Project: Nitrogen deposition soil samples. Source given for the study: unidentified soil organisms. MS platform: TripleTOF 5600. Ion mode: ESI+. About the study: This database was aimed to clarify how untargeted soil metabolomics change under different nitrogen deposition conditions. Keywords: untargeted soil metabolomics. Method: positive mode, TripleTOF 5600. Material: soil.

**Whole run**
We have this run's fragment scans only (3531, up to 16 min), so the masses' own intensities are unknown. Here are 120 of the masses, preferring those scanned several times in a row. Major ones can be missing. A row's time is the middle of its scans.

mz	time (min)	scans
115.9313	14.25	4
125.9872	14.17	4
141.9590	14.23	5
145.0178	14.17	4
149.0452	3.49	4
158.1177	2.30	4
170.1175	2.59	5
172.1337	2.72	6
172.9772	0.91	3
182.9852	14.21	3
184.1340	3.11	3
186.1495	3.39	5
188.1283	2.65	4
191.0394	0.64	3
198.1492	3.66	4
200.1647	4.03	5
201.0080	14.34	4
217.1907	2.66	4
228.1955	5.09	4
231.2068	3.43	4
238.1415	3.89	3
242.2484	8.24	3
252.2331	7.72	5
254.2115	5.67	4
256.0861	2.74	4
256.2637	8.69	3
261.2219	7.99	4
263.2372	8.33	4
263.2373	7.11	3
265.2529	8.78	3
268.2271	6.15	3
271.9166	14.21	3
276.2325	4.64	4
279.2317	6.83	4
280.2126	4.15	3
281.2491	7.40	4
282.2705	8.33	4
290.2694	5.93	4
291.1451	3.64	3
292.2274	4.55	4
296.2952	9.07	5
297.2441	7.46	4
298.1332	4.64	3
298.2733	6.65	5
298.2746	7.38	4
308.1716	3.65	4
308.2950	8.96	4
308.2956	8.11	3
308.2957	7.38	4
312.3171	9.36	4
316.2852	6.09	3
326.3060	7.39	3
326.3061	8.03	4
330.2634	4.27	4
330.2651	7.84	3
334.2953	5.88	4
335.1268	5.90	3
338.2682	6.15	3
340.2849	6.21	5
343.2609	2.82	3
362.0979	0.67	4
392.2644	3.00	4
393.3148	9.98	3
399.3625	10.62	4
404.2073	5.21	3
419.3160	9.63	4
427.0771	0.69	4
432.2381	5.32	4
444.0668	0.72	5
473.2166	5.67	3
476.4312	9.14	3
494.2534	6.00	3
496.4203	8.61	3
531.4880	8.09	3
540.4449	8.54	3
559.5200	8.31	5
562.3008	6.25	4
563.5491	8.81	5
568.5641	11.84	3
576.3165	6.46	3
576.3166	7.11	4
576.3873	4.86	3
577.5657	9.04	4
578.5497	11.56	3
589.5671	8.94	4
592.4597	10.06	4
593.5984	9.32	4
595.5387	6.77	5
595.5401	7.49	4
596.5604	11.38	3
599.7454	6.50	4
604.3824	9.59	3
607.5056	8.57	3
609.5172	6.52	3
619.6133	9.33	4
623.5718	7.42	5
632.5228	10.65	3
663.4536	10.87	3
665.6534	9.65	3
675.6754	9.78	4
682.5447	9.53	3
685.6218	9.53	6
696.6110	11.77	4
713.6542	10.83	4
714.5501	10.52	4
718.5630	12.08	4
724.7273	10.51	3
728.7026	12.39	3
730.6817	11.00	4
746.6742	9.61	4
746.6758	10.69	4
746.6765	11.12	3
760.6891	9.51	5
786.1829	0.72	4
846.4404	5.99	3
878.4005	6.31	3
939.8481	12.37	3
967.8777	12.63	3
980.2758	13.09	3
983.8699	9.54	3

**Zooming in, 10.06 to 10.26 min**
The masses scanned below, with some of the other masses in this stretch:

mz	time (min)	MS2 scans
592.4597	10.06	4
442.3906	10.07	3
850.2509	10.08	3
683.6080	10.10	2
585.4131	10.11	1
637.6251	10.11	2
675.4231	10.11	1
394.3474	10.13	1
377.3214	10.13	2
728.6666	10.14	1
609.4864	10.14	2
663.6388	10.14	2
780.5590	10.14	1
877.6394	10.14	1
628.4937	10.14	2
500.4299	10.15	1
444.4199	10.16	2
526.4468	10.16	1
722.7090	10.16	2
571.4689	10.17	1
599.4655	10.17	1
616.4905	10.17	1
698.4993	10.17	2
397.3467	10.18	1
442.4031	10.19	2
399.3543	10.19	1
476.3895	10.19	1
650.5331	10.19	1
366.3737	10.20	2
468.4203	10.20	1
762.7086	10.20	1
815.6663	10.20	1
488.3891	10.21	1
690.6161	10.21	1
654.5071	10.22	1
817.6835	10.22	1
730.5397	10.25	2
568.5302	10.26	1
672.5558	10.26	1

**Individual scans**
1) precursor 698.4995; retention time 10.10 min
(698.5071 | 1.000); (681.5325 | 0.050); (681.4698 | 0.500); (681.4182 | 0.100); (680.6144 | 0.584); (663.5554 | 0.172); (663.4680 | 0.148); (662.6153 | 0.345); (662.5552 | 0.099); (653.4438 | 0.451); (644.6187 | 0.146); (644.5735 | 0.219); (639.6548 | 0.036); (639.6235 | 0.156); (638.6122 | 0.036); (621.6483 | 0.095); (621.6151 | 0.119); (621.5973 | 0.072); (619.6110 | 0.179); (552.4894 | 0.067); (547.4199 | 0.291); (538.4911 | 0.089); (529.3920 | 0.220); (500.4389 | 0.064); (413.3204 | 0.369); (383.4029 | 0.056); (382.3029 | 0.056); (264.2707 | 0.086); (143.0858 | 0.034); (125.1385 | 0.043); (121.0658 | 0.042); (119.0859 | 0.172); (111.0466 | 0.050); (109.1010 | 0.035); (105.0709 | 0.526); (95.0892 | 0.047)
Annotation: Precursor loses C2H7N to 653.4438. Low-mass fragments fit 143.0858 C11H11+, 121.0658 C8H9O+, 119.0859 C9H11+, 105.0709 C8H9+.

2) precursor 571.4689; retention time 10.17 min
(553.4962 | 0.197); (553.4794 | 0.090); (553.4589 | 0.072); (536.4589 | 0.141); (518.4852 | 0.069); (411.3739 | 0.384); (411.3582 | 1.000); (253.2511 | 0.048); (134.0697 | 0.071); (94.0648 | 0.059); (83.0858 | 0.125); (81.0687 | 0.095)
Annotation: Ranked ion formulas (unconfirmed): C32H63N2O6+, score 0.58. Top candidate: [M+H]+ of C32H62N2O6. If C32H63N2O6+: assigned ions: 553.4589 C32H61N2O5+, 411.3582 C24H47N2O3+, 94.0648 C6H8N+, 83.0858 C6H11+.

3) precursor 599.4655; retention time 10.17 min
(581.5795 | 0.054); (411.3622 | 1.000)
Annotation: Tentative composition C38H63O5+. This scan alone may not settle the call. Confidence 0.73.
Peak assignments:
411.3622: C29H47O+
Chance of each structure for C38H62O5 [M+H]+:
CC1CCC2(C(=O)OC(C)(C)C(=O)OC(C)(C)C)CCC3(C)C(=CCC4C5(C)CCC(O)C(C)(C)C5CCC43C)C2C1C (0.27)
other (0.73)

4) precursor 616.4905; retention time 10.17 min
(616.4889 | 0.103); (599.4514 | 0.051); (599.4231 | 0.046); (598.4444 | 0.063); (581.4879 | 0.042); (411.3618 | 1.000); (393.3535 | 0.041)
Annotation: Tentative composition C38H66NO5+. Another ion of the same compound would help confirm this. Confidence 0.62.
Peak assignments:
393.3535: C29H45+
411.3618: C29H47O+
616.4889: C38H66NO5+ precursor

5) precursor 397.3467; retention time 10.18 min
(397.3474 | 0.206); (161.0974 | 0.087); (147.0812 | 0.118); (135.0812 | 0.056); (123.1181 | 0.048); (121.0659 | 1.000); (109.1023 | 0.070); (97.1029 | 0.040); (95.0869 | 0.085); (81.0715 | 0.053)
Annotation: Ion C28H45O+, likely [M+H]+ of C28H44O; structure open. Confidence 0.75.
Peak assignments:
95.0869: C7H11+
109.1023: C8H13+
121.0659: C8H9O+
123.1181: C9H15+
135.0812: C9H11O+
147.0812: C10H11O+
161.0974: C11H13O+
397.3474: C28H45O+ precursor
Chance of each structure for C28H44O [M+H]+:
CC(C)C(C)CCC(C)C1CCC2C3CCC4=CC(=O)C=CC4(C)C3CCC12C (in silico) (0.10)
CCC(CCC(C)C1CCC2C1CCC1C2CCC2=CC(=O)C=CC21C)C(C)C (0.06)
other (0.84)

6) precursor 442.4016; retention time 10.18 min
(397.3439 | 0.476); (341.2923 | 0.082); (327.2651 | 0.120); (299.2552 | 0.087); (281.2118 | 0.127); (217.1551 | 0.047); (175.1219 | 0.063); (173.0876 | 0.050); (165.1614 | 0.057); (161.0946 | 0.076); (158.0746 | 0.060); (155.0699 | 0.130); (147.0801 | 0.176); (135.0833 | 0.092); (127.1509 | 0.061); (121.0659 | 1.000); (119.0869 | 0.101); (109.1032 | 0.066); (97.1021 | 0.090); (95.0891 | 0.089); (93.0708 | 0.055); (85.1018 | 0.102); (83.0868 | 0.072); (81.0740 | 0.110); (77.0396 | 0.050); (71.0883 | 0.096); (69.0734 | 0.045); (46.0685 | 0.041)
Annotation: Precursor loses C2H7N to 397.3439. Low-mass fragments fit 121.0659 C8H9O+, 119.0869 C9H11+, 97.1021 C7H13+, 93.0708 C7H9+, 85.1018 C6H13+, 83.0868 C6H11+. Ranked ion formulas (unconfirmed): C25H52N3O3+, score 0.21.

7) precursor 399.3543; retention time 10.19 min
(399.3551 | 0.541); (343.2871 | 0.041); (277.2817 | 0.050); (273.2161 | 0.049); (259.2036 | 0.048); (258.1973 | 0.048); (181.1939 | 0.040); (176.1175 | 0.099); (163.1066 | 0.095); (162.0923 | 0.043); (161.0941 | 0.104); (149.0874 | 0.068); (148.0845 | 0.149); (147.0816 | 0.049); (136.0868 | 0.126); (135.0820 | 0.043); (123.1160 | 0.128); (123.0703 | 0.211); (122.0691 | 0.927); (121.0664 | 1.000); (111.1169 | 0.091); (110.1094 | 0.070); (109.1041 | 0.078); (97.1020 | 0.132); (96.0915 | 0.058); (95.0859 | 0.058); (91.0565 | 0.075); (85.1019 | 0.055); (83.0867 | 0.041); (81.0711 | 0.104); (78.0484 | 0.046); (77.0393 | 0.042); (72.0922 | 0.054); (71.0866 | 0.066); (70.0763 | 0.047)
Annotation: Low-mass fragments fit 121.0664 C8H9O+, 111.1169 C8H15+, 97.1020 C7H13+, 95.0859 C7H11+, 85.1019 C6H13+, 81.0711 C6H9+, 71.0866 C5H11+.

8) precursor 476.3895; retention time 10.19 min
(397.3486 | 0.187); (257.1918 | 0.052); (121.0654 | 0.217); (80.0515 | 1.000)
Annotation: Tentative composition C31H51NNaO+. Another ion of the same compound would help confirm this. Much of the strong signal is not assigned to this ion.

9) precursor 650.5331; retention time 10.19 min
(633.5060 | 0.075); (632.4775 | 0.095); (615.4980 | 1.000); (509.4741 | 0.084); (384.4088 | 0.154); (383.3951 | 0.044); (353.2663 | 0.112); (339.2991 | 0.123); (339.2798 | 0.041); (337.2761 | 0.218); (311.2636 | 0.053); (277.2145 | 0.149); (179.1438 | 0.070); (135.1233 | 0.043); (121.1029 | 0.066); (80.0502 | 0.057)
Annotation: Tentative composition C39H72NO6+.
Peak assignments:
179.1438: C12H19O+
337.2761: C21H37O3+
509.4741: C36H61O+
615.4980: C39H67O5+ loss of H2O + NH3
633.5060: C39H69O6+ loss of NH3

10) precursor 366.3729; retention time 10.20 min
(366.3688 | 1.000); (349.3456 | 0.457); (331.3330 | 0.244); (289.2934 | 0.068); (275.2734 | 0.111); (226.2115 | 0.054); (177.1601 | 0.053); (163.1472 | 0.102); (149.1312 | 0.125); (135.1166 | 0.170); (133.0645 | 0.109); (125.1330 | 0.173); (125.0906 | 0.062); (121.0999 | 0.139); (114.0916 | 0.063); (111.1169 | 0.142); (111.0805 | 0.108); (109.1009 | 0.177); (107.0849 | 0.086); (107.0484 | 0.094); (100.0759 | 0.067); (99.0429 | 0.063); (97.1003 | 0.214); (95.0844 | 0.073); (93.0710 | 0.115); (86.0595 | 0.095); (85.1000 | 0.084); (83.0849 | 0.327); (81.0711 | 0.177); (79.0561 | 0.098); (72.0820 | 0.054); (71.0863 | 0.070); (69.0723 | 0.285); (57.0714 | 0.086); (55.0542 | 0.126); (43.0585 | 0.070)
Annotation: Precursor loses NH3 to 349.3456. Low-mass fragments fit 125.1330 C9H17+, 111.1169 C8H15+, 97.1003 C7H13+, 93.0710 C7H9+, 86.0595 C4H8NO+, 83.0849 C6H11+, 81.0711 C6H9+, 72.0820 C4H10N+, 71.0863 C5H11+, 55.0542 C4H7+.

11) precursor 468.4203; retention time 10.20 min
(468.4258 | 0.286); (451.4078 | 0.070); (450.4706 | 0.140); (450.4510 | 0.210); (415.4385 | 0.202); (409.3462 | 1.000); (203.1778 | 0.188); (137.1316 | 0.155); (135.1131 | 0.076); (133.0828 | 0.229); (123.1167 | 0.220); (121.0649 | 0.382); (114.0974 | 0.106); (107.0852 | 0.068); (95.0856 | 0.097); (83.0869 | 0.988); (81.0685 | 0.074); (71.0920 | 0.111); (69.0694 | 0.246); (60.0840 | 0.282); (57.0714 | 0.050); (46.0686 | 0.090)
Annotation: Precursor loses C3H9N to 409.3462. Ranked ion formulas (unconfirmed): C32H54NO+, score 0.78. Top candidate: [M+H]+ of C32H53NO. If C32H54NO+: assigned ions: 409.3462 C29H45O+, 137.1316 C10H17+, 123.1167 C9H15+, 121.0649 C8H9O+, 107.0852 C8H11+, 95.0856 C7H11+, 83.0869 C6H11+, 69.0694 C5H9+.

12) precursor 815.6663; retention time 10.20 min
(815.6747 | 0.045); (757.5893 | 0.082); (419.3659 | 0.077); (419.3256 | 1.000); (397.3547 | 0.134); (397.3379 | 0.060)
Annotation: Elutes with scan 5, and together they fit one molecule, C28H44O, as [M+H]+ there and [2M+Na]+ here. So this ion is probably C56H88NaO2+.

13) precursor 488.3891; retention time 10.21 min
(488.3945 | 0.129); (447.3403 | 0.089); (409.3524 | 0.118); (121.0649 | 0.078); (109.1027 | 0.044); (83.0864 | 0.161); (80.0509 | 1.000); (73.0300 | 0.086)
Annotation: Tentative composition C34H50NO+. Confidence 0.80.
Peak assignments:
80.0509: C5H6N+
83.0864: C6H11+
109.1027: C8H13+
121.0649: C8H9O+
488.3945: C34H50NO+ precursor

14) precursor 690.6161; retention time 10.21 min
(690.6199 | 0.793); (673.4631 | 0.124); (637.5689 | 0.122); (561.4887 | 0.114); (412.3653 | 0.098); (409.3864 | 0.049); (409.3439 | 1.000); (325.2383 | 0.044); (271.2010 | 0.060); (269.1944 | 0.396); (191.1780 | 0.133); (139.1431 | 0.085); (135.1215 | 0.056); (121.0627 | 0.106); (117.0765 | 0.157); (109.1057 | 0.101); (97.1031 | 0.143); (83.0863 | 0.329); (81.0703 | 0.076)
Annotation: Low-mass fragments fit 83.0863 C6H11+, 81.0703 C6H9+.

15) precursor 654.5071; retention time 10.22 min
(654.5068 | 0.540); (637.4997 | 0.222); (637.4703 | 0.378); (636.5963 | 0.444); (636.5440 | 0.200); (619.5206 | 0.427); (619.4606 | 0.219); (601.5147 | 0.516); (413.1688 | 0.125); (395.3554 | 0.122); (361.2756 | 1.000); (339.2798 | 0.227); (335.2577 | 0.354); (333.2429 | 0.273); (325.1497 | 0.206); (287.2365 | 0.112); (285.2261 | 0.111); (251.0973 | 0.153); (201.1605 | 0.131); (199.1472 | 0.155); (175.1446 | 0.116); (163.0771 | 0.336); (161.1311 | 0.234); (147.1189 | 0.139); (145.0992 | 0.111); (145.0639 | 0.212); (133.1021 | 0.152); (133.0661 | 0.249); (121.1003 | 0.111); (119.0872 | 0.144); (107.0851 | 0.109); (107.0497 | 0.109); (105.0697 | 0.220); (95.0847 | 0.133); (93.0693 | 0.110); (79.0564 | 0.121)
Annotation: Tentative composition C41H68NO5+. This scan alone may not settle the call.

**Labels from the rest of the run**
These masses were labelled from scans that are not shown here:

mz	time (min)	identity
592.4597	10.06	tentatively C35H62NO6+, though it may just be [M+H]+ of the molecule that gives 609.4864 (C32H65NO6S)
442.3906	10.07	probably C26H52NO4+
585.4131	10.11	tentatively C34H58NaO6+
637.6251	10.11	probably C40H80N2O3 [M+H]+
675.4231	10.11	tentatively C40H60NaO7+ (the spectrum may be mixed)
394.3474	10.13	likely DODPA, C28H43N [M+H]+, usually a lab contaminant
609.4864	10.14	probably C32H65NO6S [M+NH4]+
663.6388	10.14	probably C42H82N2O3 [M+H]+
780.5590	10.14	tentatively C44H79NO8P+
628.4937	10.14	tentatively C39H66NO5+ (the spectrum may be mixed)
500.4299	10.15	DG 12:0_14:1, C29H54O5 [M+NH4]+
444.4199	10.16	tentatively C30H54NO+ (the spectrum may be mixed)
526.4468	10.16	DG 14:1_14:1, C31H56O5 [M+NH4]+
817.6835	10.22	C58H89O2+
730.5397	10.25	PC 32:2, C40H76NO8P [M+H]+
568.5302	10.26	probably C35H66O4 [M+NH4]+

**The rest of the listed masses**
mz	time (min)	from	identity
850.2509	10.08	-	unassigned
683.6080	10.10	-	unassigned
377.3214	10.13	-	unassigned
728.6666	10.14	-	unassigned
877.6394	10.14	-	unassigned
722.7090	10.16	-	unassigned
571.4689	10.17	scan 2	unassigned
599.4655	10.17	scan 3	tentatively C38H63O5+
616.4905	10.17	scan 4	tentatively C38H66NO5+
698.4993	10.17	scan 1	unassigned
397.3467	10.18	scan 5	probably C28H44O [M+H]+
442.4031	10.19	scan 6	unassigned
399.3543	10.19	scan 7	unassigned
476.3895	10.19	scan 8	tentatively C31H51NNaO+ (the spectrum may be mixed)
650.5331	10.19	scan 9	tentatively C39H72NO6+
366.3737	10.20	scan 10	unassigned
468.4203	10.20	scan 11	unassigned
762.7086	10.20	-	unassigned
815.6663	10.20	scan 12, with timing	probably [2M+Na]+ of the molecule that gives 397.3467 (C28H44O)
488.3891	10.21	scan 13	tentatively C34H50NO+
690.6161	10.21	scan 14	unassigned
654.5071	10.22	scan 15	tentatively C41H68NO5+
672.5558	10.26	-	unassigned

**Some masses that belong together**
- At 10.18 min, 2 masses probably come from one molecule, C28H44O: 397.3467 [M+H]+ and 815.6663 [2M+Na]+.